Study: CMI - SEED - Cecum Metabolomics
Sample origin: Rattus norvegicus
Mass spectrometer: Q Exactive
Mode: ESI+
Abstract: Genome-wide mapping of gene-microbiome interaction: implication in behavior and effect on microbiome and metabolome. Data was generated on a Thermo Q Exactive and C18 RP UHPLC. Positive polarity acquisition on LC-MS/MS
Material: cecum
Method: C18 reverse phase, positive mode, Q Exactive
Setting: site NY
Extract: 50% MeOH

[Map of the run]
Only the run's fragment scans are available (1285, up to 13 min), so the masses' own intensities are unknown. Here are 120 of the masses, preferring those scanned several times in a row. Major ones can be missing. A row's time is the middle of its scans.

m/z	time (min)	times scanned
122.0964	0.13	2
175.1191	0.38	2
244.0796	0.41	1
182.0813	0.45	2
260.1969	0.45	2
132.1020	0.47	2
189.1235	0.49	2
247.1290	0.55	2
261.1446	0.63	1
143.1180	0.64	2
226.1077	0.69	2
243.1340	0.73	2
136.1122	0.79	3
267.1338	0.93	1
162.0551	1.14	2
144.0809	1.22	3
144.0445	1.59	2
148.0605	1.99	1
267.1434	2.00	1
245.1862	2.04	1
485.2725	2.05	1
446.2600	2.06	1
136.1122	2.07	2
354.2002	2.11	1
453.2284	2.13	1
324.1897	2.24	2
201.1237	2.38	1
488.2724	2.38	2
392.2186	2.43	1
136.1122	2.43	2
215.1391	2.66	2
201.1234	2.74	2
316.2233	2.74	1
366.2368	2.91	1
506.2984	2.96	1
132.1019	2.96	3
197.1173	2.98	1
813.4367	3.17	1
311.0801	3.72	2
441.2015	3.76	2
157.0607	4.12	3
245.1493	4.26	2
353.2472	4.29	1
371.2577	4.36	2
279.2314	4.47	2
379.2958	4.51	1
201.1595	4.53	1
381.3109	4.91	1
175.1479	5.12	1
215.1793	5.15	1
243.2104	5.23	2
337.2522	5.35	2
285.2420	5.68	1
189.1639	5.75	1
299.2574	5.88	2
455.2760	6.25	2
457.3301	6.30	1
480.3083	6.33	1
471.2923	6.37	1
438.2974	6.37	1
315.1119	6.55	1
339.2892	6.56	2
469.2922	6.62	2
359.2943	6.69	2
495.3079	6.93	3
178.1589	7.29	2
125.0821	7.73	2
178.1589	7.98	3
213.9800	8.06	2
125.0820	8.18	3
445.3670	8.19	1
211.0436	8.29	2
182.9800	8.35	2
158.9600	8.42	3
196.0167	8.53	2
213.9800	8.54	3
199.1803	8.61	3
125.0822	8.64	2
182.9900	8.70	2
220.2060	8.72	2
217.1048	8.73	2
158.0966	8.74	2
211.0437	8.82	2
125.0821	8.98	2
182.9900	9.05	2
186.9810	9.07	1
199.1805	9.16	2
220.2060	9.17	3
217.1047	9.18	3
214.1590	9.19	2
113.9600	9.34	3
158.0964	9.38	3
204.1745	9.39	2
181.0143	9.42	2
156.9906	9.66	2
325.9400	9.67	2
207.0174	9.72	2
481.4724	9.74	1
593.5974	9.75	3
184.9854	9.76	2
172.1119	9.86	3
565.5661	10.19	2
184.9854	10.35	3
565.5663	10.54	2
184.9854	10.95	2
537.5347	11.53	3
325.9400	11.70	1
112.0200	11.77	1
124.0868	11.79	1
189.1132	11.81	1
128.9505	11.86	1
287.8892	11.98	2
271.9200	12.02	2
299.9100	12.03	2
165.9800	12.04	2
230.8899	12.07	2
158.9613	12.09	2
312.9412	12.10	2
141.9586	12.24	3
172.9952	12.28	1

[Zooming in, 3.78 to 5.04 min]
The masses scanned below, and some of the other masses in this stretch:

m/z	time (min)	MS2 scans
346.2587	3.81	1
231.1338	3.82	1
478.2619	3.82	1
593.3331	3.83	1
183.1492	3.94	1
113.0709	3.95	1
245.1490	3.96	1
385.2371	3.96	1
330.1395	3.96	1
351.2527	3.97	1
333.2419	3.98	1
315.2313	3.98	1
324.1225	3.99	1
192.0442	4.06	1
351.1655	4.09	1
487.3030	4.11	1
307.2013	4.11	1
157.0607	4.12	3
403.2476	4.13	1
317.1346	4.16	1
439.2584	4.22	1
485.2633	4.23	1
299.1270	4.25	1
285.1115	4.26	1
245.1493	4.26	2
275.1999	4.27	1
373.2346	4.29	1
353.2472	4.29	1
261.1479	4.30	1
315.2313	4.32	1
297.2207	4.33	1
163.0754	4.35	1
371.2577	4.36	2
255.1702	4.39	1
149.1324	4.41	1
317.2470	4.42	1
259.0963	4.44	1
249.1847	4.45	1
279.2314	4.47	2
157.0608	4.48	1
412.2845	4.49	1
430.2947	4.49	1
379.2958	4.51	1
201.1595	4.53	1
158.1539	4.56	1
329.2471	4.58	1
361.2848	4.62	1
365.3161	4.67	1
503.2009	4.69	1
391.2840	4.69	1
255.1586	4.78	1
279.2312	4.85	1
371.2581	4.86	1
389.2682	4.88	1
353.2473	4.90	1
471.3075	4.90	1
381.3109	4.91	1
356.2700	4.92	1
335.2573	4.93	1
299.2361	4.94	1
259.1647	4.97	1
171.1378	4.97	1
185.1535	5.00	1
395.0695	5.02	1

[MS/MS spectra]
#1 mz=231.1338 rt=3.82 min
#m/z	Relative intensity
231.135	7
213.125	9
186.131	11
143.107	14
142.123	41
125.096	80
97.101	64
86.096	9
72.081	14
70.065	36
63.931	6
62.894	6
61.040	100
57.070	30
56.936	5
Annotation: Likely formula C10H18N2O4 ([M+H]+, ion C10H19N2O4+).
Peak formulas, by exact mass: 57.070 C4H9+ loss of C6H10N2O4; 70.065 C4H8N+ loss of C6H11NO4; 72.081 C4H10N+ loss of C6H9NO4; 86.096 C5H12N+ loss of C5H7NO4; 97.101 C7H13+ loss of C3H6N2O4; 125.096 C8H13O+ loss of C2H6N2O3; 142.123 C8H16NO+ loss of C2H3NO3; 143.107 C8H15O2+ loss of C2H4N2O2; 231.135 C10H19N2O4+ precursor

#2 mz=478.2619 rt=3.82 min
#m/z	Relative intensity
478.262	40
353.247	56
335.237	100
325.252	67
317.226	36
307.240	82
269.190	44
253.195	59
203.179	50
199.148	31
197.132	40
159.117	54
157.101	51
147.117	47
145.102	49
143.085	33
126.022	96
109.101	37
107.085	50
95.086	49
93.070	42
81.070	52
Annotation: Ion formula C26H40NO5S+; adduct and structure open.
Peak formulas, by exact mass: 81.070 C6H9+; 93.070 C7H9+; 95.086 C7H11+; 107.085 C8H11+; 109.101 C8H13+; 126.022 C2H8NO3S+; 143.085 C11H11+; 145.102 C11H13+; 147.117 C11H15+; 157.101 C12H13+; 159.117 C12H15+; 197.132 C15H17+; 199.148 C15H19+; 203.179 C15H23+; 253.195 C19H25+; 269.190 C19H25O+; 317.226 C24H29+; 325.252 C23H33O+ loss of C3H7NO4S; 335.237 C24H31O+; 353.247 C24H33O2+ loss of C2H7NO3S; 478.262 C26H40NO5S+ precursor

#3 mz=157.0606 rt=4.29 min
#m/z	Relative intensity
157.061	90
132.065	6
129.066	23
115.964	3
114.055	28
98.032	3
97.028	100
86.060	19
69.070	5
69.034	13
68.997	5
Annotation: Ion formula C6H9N2O3+; adduct and structure open. Possibly formed in the source.
Peak formulas, by exact mass: 68.997 C3HO2+ loss of C3H8N2O; 69.034 C4H5O+ loss of C2H4N2O2; 69.070 C5H9+ loss of CN2O3; 86.060 C4H8NO+ loss of C2HNO2; 97.028 C5H5O2+ loss of CH4N2O; 114.055 C5H8NO2+ loss of HNCO; 129.066 C5H9N2O2+ loss of CO; 157.061 C6H9N2O3+ precursor

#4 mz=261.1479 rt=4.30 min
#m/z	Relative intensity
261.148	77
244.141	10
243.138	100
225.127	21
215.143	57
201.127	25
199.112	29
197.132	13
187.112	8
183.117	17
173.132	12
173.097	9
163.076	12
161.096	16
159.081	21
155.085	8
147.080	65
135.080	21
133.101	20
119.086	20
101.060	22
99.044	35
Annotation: Likely formula C16H20O3 ([M+H]+, ion C16H21O3+).
Possible structures (probability): 0.07 CC(O)C=CC1C=CC(=O)C1=CCCCCCC(=O)O as [M+H-H2O]+; 0.05 CC=CCC1C=CC(=O)C1=CCC1CCCC(=O)O1 as [M+H]+; 0.88 other
Peak formulas, by exact mass: 99.044 C5H7O2+ loss of C11H14O; 101.060 C5H9O2+ loss of C11H12O; 119.086 C9H11+ loss of C7H10O3; 133.101 C10H13+ loss of C6H8O3; 135.080 C9H11O+ loss of C7H10O2; 147.080 C10H11O+ loss of C6H10O2; 155.085 C12H11+ loss of C4H10O3; 159.081 C11H11O+ loss of C5H10O2; 161.096 C11H13O+ loss of C5H8O2; 163.076 C10H11O2+ loss of C6H10O; 173.097 C12H13O+ loss of C4H8O2; 173.132 C13H17+ loss of C3H4O3; 183.117 C14H15+ loss of C2H6O3; 187.112 C13H15O+ loss of C3H6O2; 197.132 C15H17+ loss of CH2O2 + H2O; 199.112 C14H15O+ loss of C2H6O2; 201.127 C14H17O+ loss of C2H4O2; 215.143 C15H19O+ loss of CH2O2; 225.127 C16H17O+ loss of 2 H2O; 243.138 C16H19O2+ loss of H2O; 261.148 C16H21O3+ precursor

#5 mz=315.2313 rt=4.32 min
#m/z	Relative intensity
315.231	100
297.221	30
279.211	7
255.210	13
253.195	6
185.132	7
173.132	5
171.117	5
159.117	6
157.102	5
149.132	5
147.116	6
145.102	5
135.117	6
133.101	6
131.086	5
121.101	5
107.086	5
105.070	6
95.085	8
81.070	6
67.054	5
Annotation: Ion formula C21H31O2+; adduct and structure open.
Possible structures (probability): 0.41 Tetrahydrocorticosterone, CC12CC(O)C3C(CCC4CC(O)CCC43C)C1CCC2C(=O)CO as [M+H-2H2O]+; 0.19 Tetrahydrodeoxycortisol, CC12CCC(O)CC1CCC1C2CCC2(C)C1CCC2(O)C(=O)CO as [M+H-2H2O]+; 0.08 CC(=O)C12OC1CC1C3CCC4CC(O)CCC4(C)C3CCC12C as [M+H-H2O]+; 0.04 17alpha-hydroxypregnenolone, CC(=O)C1(O)CCC2C3CC=C4CC(O)CCC4(C)C3CCC21C as [M+H-H2O]+; 0.03 CC12CCCCC1CCC1C2CCC2(C=O)C(C(=O)CO)CCC12 as [M+H-H2O]+; 0.25 other
Peak formulas, by exact mass: 67.054 C5H7+; 81.070 C6H9+; 95.085 C7H11+; 105.070 C8H9+; 107.086 C8H11+; 121.101 C9H13+ loss of C12H18O2; 131.086 C10H11+ loss of C11H20O2; 133.101 C10H13+ loss of C11H18O2; 135.117 C10H15+ loss of C11H16O2; 145.102 C11H13+ loss of C10H18O2; 147.116 C11H15+ loss of C10H16O2; 149.132 C11H17+ loss of C10H14O2; 157.102 C12H13+ loss of C9H18O2; 159.117 C12H15+ loss of C9H16O2; 171.117 C13H15+ loss of C8H16O2; 173.132 C13H17+ loss of C8H14O2; 185.132 C14H17+ loss of C7H14O2; 253.195 C19H25+ loss of C2H6O2; 255.210 C19H27+ loss of C2H4O2; 279.211 C21H27+ loss of 2 H2O; 297.221 C21H29O+ loss of H2O; 315.231 C21H31O2+ precursor

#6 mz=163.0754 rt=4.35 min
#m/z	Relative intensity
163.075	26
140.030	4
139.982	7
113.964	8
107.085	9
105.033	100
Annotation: Ion formula C10H11O2+; adduct and structure open.
Possible structures (probability): 0.04 3-hydroxypropyl benzoate, O=C(OCCCO)c1ccccc1 as [M+H-H2O]+; 0.04 Benzoylacetone, CC(=O)CC(=O)c1ccccc1 as [M+H]+; 0.04 Allyl benzoate, C=CCOC(=O)c1ccccc1 as [M+H]+; 0.88 other
Peak formulas, by exact mass: 105.033 C7H5O+ loss of C3H6O; 107.085 C8H11+ loss of C2O2; 163.075 C10H11O2+ precursor

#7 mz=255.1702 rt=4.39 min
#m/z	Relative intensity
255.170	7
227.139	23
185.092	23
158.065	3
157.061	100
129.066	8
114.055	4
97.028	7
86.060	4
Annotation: Likely formula C13H22N2O3 ([M+H]+, ion C13H23N2O3+).
Possible structures for C13H22N2O3 [M+H]+ (probability): 0.13 1,5-diethyl-5-pentan-2-yl-1,3-diazinane-2,4,6-trione, CCCC(C)C1(CC)C(=O)NC(=O)N(CC)C1=O; 0.04 5,5-diethyl-1-pentan-3-yl-1,3-diazinane-2,4,6-trione, CCC(CC)N1C(=O)NC(=O)C(CC)(CC)C1=O; 0.83 other
Peak formulas, by exact mass: 97.028 C5H5O2+ loss of C8H18N2O; 114.055 C5H8NO2+ loss of C8H15NO; 129.066 C5H9N2O2+ loss of C8H14O; 157.061 C6H9N2O3+ loss of C7H14; 185.092 C8H13N2O3+ loss of C5H10; 227.139 C11H19N2O3+ loss of C2H4; 255.170 C13H23N2O3+ precursor

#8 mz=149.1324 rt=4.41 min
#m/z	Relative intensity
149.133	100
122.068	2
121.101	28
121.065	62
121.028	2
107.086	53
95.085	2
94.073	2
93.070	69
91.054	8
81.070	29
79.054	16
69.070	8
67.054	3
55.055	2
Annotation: Ion formula C11H17+; adduct and structure open.
Peak formulas, by exact mass: 67.054 C5H7+ loss of C6H10; 69.070 C5H9+ loss of C6H8; 79.054 C6H7+ loss of C5H10; 81.070 C6H9+ loss of C5H8; 91.054 C7H7+ loss of C4H10; 93.070 C7H9+ loss of C4H8; 107.086 C8H11+ loss of C3H6; 121.101 C9H13+ loss of C2H4; 149.133 C11H17+ precursor

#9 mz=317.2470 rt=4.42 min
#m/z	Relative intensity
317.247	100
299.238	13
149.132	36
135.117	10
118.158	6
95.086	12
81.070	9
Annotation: Ion formula C21H33O2+; adduct and structure open.
Possible structures for C21H32O2 [M+H]+ (probability): 0.16 3-Ethynyl-5alpha-androstane-3beta,17beta-diol, C#CC1(O)CCC2(C)C(CCC3C4CCC(O)C4(C)CCC32)C1; 0.05 CC12CCCC1C1CCC3C=C(CC(=O)O)CCC3(C)C1CC2; 0.79 other
Peak formulas, by exact mass: 81.070 C6H9+; 95.086 C7H11+; 135.117 C10H15+ loss of C11H18O2; 149.132 C11H17+ loss of C10H16O2; 299.238 C21H31O+ loss of H2O; 317.247 C21H33O2+ precursor

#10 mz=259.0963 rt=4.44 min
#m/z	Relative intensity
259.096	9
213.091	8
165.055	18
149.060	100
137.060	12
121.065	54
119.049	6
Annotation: [M+H]+ of C15H14O4: O-Desmethylangolensin, CC(C(=O)c1ccc(O)cc1O)c1ccc(O)cc1.
Possible structures for C15H14O4 [M+H]+ (probability): 0.97 O-Desmethylangolensin, CC(C(=O)c1ccc(O)cc1O)c1ccc(O)cc1; 0.03 other
Peak formulas, by exact mass: 119.049 C8H7O+ loss of C7H8O3; 121.065 C8H9O+ from *C(C)c1ccc(O)cc1; 137.060 C8H9O2+ loss of C7H6O2; 149.060 C9H9O2+ from *C(=O)C(C)c1ccc(O)cc1; 165.055 C9H9O3+ from *C(C)C(=O)c1ccc(O)cc1O; 213.091 C14H13O2+ loss of CH2O2; 259.096 C15H15O4+ precursor

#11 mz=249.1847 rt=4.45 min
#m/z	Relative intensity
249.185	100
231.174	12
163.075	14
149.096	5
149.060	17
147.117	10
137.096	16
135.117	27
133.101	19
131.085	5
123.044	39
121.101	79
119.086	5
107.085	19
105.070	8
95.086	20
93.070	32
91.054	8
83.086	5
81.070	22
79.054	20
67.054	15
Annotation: Ion formula C16H25O2+; adduct and structure open.
Peak formulas, by exact mass: 67.054 C5H7+ loss of C11H18O2; 79.054 C6H7+ loss of C10H18O2; 81.070 C6H9+ loss of C10H16O2; 83.086 C6H11+ loss of C10H14O2; 91.054 C7H7+ loss of C9H18O2; 93.070 C7H9+ loss of C9H16O2; 95.086 C7H11+ loss of C9H14O2; 105.070 C8H9+ loss of C8H16O2; 107.085 C8H11+ loss of C8H14O2; 119.086 C9H11+ loss of C7H14O2; 121.101 C9H13+ loss of C7H12O2; 123.044 C7H7O2+ loss of C9H18; 131.085 C10H11+ loss of C6H14O2; 133.101 C10H13+ loss of C6H12O2; 135.117 C10H15+ loss of C6H10O2; 137.096 C9H13O+ loss of C7H12O; 147.117 C11H15+ loss of C5H10O2; 149.060 C9H9O2+ loss of C7H16; 149.096 C10H13O+ loss of C6H12O; 163.075 C10H11O2+ loss of C6H14; 231.174 C16H23O+ loss of H2O; 249.185 C16H25O2+ precursor

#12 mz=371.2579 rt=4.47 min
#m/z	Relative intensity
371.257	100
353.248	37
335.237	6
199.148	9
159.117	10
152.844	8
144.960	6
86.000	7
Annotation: Ion formula C24H35O3+; adduct and structure open.
Peak formulas, by exact mass: 159.117 C12H15+; 199.148 C15H19+ loss of C9H16O3; 335.237 C24H31O+ loss of 2 H2O; 353.248 C24H33O2+ loss of H2O; 371.257 C24H35O3+ precursor

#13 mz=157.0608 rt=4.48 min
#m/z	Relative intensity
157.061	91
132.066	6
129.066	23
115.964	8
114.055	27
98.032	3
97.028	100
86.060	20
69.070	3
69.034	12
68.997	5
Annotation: Ion formula C6H9N2O3+; adduct and structure open. Possibly formed in the source.
Peak formulas, by exact mass: 68.997 C3HO2+ loss of C3H8N2O; 69.034 C4H5O+ loss of C2H4N2O2; 86.060 C4H8NO+ loss of C2HNO2; 97.028 C5H5O2+ loss of CH4N2O; 114.055 C5H8NO2+ loss of HNCO; 129.066 C5H9N2O2+ loss of CO; 157.061 C6H9N2O3+ precursor

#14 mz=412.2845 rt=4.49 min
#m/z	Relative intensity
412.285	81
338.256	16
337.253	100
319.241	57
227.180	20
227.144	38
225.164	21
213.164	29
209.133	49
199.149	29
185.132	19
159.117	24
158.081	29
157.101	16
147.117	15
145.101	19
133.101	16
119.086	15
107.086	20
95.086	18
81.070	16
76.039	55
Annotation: Ion formula C26H38NO3+; adduct and structure open.
Peak formulas, by exact mass: 76.039 C2H6NO2+; 81.070 C6H9+; 95.086 C7H11+; 107.086 C8H11+; 119.086 C9H11+; 133.101 C10H13+; 145.101 C11H13+; 147.117 C11H15+; 157.101 C12H13+; 158.081 C7H12NO3+; 159.117 C12H15+; 185.132 C14H17+; 199.149 C15H19+; 209.133 C16H17+; 213.164 C16H21+ loss of C10H17NO3; 225.164 C17H21+ loss of C9H17NO3; 227.144 C16H19O+ loss of C10H19NO2; 227.180 C17H23+ loss of C9H15NO3; 319.241 C24H31+ loss of C2H7NO3; 337.253 C24H33O+ loss of C2H5NO2; 412.285 C26H38NO3+ precursor

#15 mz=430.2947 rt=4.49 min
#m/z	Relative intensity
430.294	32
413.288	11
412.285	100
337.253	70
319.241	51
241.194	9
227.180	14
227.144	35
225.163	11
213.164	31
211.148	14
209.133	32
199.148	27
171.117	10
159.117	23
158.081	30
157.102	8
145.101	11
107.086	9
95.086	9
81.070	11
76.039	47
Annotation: Putatively glycocholic acid (C26H43NO6, [M+H-2H2O]+): CC(CCC(=O)NCC(=O)O)C1CCC2C3C(O)CC4CC(O)CCC4(C)C3CC(O)C12C.
Peak formulas, by exact mass: 76.039 C2H6NO2+; 81.070 C6H9+; 95.086 C7H11+; 107.086 C8H11+; 145.101 C11H13+; 157.102 C12H13+; 158.081 C7H12NO3+ from *C(C)CCC(=O)NCC(=O)O; 159.117 C12H15+; 171.117 C13H15+; 199.148 C15H19+; 209.133 C16H17+; 211.148 C16H19+; 213.164 C16H21+; 225.163 C17H21+; 227.144 C16H19O+; 227.180 C17H23+; 241.194 C18H25+ loss of C8H15NO4; 319.241 C24H31+; 337.253 C24H33O+ loss of C2H7NO3; 412.285 C26H38NO3+ loss of H2O; 430.294 C26H40NO4+ precursor

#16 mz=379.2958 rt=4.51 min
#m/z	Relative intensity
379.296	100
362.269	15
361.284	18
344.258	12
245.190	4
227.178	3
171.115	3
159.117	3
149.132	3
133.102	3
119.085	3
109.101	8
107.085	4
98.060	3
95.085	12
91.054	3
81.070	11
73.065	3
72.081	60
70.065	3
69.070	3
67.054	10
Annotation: Likely formula C22H38N2O3 ([M+H]+, ion C22H39N2O3+).
Peak formulas, by exact mass: 67.054 C5H7+; 69.070 C5H9+; 70.065 C4H8N+; 72.081 C4H10N+; 73.065 C4H9O+; 81.070 C6H9+; 91.054 C7H7+; 95.085 C7H11+; 98.060 C5H8NO+; 107.085 C8H11+; 109.101 C8H13+; 119.085 C9H11+; 133.102 C10H13+; 149.132 C11H17+; 159.117 C12H15+; 245.190 C17H25O+ loss of C5H14N2O2; 344.258 C22H34NO2+ loss of H2O + NH3; 361.284 C22H37N2O2+ loss of H2O; 362.269 C22H36NO3+ loss of NH3; 379.296 C22H39N2O3+ precursor

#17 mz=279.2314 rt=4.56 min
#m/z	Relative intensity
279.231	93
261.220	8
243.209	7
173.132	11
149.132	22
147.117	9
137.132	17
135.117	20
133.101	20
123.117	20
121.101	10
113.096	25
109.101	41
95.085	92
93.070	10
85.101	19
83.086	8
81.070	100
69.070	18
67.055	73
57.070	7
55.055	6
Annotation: Ion formula C18H31O2+; adduct and structure open. Likely class: Fatty Acyls.
Peak formulas, by exact mass: 55.055 C4H7+; 57.070 C4H9+; 67.055 C5H7+; 69.070 C5H9+; 81.070 C6H9+ loss of C12H22O2; 83.086 C6H11+ loss of C12H20O2; 85.101 C6H13+ loss of C12H18O2; 93.070 C7H9+ loss of C11H22O2; 95.085 C7H11+ loss of C11H20O2; 109.101 C8H13+ loss of C10H18O2; 113.096 C7H13O+ loss of C11H18O; 121.101 C9H13+ loss of C9H18O2; 123.117 C9H15+ loss of C9H16O2; 133.101 C10H13+ loss of C8H18O2; 135.117 C10H15+ loss of C8H16O2; 137.132 C10H17+ loss of C8H14O2; 147.117 C11H15+ loss of C7H16O2; 149.132 C11H17+ loss of C7H14O2; 261.220 C18H29O+ loss of H2O; 279.231 C18H31O2+ precursor

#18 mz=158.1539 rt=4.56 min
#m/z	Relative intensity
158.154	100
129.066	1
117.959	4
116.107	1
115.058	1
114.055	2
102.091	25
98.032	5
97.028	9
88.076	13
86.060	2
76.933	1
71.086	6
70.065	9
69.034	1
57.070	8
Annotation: Likely formula C9H19NO ([M+H]+, ion C9H20NO+).
Peak formulas, by exact mass: 57.070 C4H9+ loss of C5H11NO; 69.034 C4H5O+; 70.065 C4H8N+ loss of C5H12O; 71.086 C5H11+ loss of C4H9NO; 86.060 C4H8NO+ loss of C5H12; 88.076 C4H10NO+ loss of C5H10; 102.091 C5H12NO+ loss of C4H8; 116.107 C6H14NO+ loss of C3H6; 158.154 C9H20NO+ precursor

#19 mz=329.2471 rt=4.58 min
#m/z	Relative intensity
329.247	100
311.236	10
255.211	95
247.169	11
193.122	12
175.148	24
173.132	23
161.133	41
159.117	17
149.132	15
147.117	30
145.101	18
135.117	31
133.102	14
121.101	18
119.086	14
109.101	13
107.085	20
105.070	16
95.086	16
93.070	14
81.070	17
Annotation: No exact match. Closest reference: Androsterone, CC12CCC3C(CCC4CC(O)CCC43C)C1CCC2=O ([M+H-H2O]+ 273.2213), shifted by +56.0262 (+C3H4O). That gives C22H33O2+. The link is tentative.
Peak formulas, by exact mass: 81.070 C6H9+; 93.070 C7H9+; 95.086 C7H11+; 105.070 C8H9+; 107.085 C8H11+; 109.101 C8H13+; 119.086 C9H11+; 121.101 C9H13+; 133.102 C10H13+ loss of C12H20O2; 135.117 C10H15+ loss of C12H18O2; 145.101 C11H13+ loss of C11H20O2; 147.117 C11H15+ loss of C11H18O2; 149.132 C11H17+ loss of C11H16O2; 159.117 C12H15+ loss of C10H18O2; 161.133 C12H17+ loss of C10H16O2; 173.132 C13H17+ loss of C9H16O2; 175.148 C13H19+ loss of C9H14O2; 193.122 C12H17O2+ loss of C10H16; 255.211 C19H27+ loss of C3H6O2; 311.236 C22H31O+ loss of H2O; 329.247 C22H33O2+ precursor

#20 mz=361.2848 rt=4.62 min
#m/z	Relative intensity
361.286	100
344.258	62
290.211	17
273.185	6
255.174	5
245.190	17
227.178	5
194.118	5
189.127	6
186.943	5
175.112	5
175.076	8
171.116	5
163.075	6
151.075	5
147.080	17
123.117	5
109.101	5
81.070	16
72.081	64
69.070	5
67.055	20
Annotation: Ion formula C22H37N2O2+; adduct and structure open.
Peak formulas, by exact mass: 67.055 C5H7+; 69.070 C5H9+; 72.081 C4H10N+; 81.070 C6H9+; 109.101 C8H13+; 123.117 C9H15+; 147.080 C10H11O+; 151.075 C9H11O2+; 163.075 C10H11O2+ loss of C12H26N2; 171.116 C13H15+ loss of C9H22N2O2; 175.076 C11H11O2+ loss of C11H26N2; 175.112 C12H15O+ loss of C10H22N2O; 189.127 C13H17O+ loss of C9H20N2O; 194.118 C11H16NO2+ loss of C11H21N; 227.178 C17H23+ loss of C5H14N2O2; 245.190 C17H25O+ loss of C5H12N2O; 273.185 C18H25O2+ loss of C4H12N2; 290.211 C18H28NO2+ loss of C4H9N; 344.258 C22H34NO2+ loss of NH3; 361.286 C22H37N2O2+ precursor

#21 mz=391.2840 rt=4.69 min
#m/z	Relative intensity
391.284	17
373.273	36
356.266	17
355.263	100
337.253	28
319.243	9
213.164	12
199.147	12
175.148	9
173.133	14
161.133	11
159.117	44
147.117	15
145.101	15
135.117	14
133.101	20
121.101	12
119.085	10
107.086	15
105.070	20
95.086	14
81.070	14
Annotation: Likely formula C24H38O4 ([M+H]+, ion C24H39O4+). Likely class: Steroids and steroid derivatives.
Possible structures for C24H38O4 [M+H]+ (probability): 0.09 CC(CCC(=O)O)C1CCC2C3CC(=O)C4CC(O)CCC4(C)C3CCC12C; 0.05 3beta,7beta-Dihydroxychol-5-en-24-oic Acid, CC(CCC(=O)O)C1CCC2C3C(O)C=C4CC(O)CCC4(C)C3CCC12C; 0.86 other
Peak formulas, by exact mass: 81.070 C6H9+; 95.086 C7H11+; 105.070 C8H9+; 107.086 C8H11+; 119.085 C9H11+; 121.101 C9H13+; 133.101 C10H13+; 135.117 C10H15+; 145.101 C11H13+; 147.117 C11H15+; 159.117 C12H15+; 161.133 C12H17+; 173.133 C13H17+; 175.148 C13H19+; 199.147 C15H19+ loss of C9H20O4; 213.164 C16H21+ loss of C8H18O4; 319.243 C24H31+; 337.253 C24H33O+ loss of 3 H2O; 355.263 C24H35O2+ loss of 2 H2O; 373.273 C24H37O3+ loss of H2O; 391.284 C24H39O4+ precursor

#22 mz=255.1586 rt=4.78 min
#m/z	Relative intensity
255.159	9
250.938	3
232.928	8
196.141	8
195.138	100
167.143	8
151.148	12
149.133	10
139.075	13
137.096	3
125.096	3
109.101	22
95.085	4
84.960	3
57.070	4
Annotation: Likely formula C14H22O4 ([M+H]+, ion C14H23O4+).
Peak formulas, by exact mass: 109.101 C8H13+ loss of C6H10O4; 139.075 C8H11O2+ loss of C6H12O2; 149.133 C11H17+ loss of C3H6O4; 151.148 C11H19+ loss of C3H4O4; 167.143 C11H19O+ loss of C3H4O3; 195.138 C12H19O2+ loss of C2H4O2; 255.159 C14H23O4+ precursor

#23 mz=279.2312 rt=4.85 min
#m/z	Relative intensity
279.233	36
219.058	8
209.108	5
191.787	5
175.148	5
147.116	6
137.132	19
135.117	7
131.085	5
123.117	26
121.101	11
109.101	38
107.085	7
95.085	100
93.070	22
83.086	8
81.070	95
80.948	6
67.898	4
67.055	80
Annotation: Ion formula C18H31O2+; adduct and structure open. Likely class: Fatty Acyls.
Peak formulas, by exact mass: 67.055 C5H7+; 81.070 C6H9+ loss of C12H22O2; 83.086 C6H11+ loss of C12H20O2; 93.070 C7H9+ loss of C11H22O2; 95.085 C7H11+ loss of C11H20O2; 107.085 C8H11+ loss of C10H20O2; 109.101 C8H13+ loss of C10H18O2; 121.101 C9H13+ loss of C9H18O2; 123.117 C9H15+ loss of C9H16O2; 131.085 C10H11+; 135.117 C10H15+ loss of C8H16O2; 137.132 C10H17+ loss of C8H14O2; 147.116 C11H15+ loss of C7H16O2; 175.148 C13H19+ loss of C5H12O2; 279.233 C18H31O2+ precursor

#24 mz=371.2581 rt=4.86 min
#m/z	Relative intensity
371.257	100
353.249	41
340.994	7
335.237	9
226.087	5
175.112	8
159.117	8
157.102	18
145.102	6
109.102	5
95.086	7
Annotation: Ion formula C24H35O3+; adduct and structure open.
Peak formulas, by exact mass: 95.086 C7H11+; 109.102 C8H13+; 145.102 C11H13+; 157.102 C12H13+; 159.117 C12H15+; 175.112 C12H15O+ loss of C12H20O2; 335.237 C24H31O+ loss of 2 H2O; 353.249 C24H33O2+ loss of H2O; 371.257 C24H35O3+ precursor

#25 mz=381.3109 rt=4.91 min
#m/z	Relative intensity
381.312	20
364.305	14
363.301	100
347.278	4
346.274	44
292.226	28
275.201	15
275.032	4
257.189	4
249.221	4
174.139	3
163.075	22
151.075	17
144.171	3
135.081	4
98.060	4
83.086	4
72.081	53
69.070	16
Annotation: Likely formula C22H40N2O3 ([M+H]+, ion C22H41N2O3+).
Peak formulas, by exact mass: 69.070 C5H9+; 72.081 C4H10N+; 151.075 C9H11O2+; 163.075 C10H11O2+; 249.221 C17H29O+ loss of C5H12N2O2; 292.226 C18H30NO2+ loss of C4H11NO; 346.274 C22H36NO2+ loss of H2O + NH3; 363.301 C22H39N2O2+ loss of H2O; 381.312 C22H41N2O3+ precursor

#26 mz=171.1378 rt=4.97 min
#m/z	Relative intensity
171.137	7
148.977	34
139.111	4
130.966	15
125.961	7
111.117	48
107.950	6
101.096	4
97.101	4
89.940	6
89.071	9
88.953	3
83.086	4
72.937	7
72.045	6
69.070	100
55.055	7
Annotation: Ion formula C10H19O2+; adduct and structure open.
Peak formulas, by exact mass: 55.055 C4H7+ loss of C6H12O2; 69.070 C5H9+ loss of C5H10O2; 83.086 C6H11+ loss of C4H8O2; 97.101 C7H13+ loss of C3H6O2; 101.096 C6H13O+ loss of C4H6O; 111.117 C8H15+ loss of C2H4O2; 139.111 C9H15O+ loss of CH4O; 171.137 C10H19O2+ precursor

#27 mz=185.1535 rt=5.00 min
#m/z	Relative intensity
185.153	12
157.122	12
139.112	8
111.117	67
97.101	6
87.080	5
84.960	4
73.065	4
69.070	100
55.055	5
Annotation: Ion formula C11H21O2+; adduct and structure open.
Peak formulas, by exact mass: 55.055 C4H7+ loss of C7H14O2; 69.070 C5H9+ loss of C6H12O2; 87.080 C5H11O+ loss of C6H10O; 97.101 C7H13+ loss of C4H8O2; 111.117 C8H15+ loss of C3H6O2; 139.112 C9H15O+ loss of C2H6O; 157.122 C9H17O2+ loss of C2H4; 185.153 C11H21O2+ precursor

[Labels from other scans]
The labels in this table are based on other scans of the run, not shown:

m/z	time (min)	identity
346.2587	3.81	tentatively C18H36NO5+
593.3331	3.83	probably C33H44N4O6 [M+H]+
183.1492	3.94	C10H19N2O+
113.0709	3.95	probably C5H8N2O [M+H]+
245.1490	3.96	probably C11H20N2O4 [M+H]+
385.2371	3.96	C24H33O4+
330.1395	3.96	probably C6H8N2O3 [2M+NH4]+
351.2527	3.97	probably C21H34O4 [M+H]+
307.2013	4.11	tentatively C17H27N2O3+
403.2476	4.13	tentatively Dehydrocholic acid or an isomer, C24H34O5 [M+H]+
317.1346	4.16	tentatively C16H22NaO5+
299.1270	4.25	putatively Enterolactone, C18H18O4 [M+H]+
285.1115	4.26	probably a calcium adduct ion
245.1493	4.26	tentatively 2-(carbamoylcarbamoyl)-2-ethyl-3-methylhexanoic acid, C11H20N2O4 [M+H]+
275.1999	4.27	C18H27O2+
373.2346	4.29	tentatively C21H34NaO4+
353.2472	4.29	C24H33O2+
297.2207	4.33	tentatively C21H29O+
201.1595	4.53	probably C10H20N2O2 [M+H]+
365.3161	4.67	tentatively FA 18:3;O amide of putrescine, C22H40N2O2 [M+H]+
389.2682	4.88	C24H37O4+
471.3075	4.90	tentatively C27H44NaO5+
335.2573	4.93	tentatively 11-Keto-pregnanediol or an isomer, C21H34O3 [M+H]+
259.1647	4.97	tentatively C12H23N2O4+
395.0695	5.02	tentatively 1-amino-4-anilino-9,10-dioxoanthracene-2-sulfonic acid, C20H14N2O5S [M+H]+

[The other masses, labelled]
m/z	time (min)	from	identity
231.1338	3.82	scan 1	probably C10H18N2O4 [M+H]+
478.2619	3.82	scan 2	C26H40NO5S+
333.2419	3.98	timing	probably [M+H-H2O]+ of the molecule that gives 351.2527 (C21H34O4)
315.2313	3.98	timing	probably [M+H-2H2O]+ of the molecule that gives 351.2527 (C21H34O4)
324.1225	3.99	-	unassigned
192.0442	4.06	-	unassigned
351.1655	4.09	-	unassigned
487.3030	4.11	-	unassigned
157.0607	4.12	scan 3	C6H9N2O3+
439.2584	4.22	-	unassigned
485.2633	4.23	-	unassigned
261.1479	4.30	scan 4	probably C16H20O3 [M+H]+
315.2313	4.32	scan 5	C21H31O2+
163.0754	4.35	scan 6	C10H11O2+
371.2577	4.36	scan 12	C24H35O3+
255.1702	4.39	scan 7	probably C13H22N2O3 [M+H]+
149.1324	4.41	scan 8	C11H17+
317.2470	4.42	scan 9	C21H33O2+
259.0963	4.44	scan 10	O-Desmethylangolensin, C15H14O4 [M+H]+
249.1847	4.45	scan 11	C16H25O2+
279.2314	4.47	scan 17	C18H31O2+
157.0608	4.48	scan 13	C6H9N2O3+
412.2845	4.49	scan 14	C26H38NO3+
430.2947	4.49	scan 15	putatively glycocholic acid, C26H43NO6 [M+H-2H2O]+
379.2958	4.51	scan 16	probably C22H38N2O3 [M+H]+
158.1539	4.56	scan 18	probably C9H19NO [M+H]+
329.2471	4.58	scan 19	C22H33O2+
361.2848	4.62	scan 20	C22H37N2O2+
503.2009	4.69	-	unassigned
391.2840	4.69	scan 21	probably C24H38O4 [M+H]+
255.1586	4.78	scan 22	probably C14H22O4 [M+H]+
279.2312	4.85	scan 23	C18H31O2+
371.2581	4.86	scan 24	C24H35O3+
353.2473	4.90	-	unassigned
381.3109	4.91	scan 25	probably C22H40N2O3 [M+H]+
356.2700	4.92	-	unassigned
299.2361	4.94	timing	probably [M+H-2H2O]+ of the molecule that gives 335.2573 (tentatively 11-Keto-pregnanediol or an isomer)
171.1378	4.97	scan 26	C10H19O2+
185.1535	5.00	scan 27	C11H21O2+

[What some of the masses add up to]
- At 3.97 min, 3 masses probably come from one molecule, C21H34O4: 351.2527 [M+H]+, 333.2419 [M+H-H2O]+ and 315.2313 [M+H-2H2O]+.
- At 4.93 min, 2 masses probably come from one molecule, tentatively 11-Keto-pregnanediol or an isomer (C21H34O3): 335.2573 [M+H]+ and 299.2361 [M+H-2H2O]+.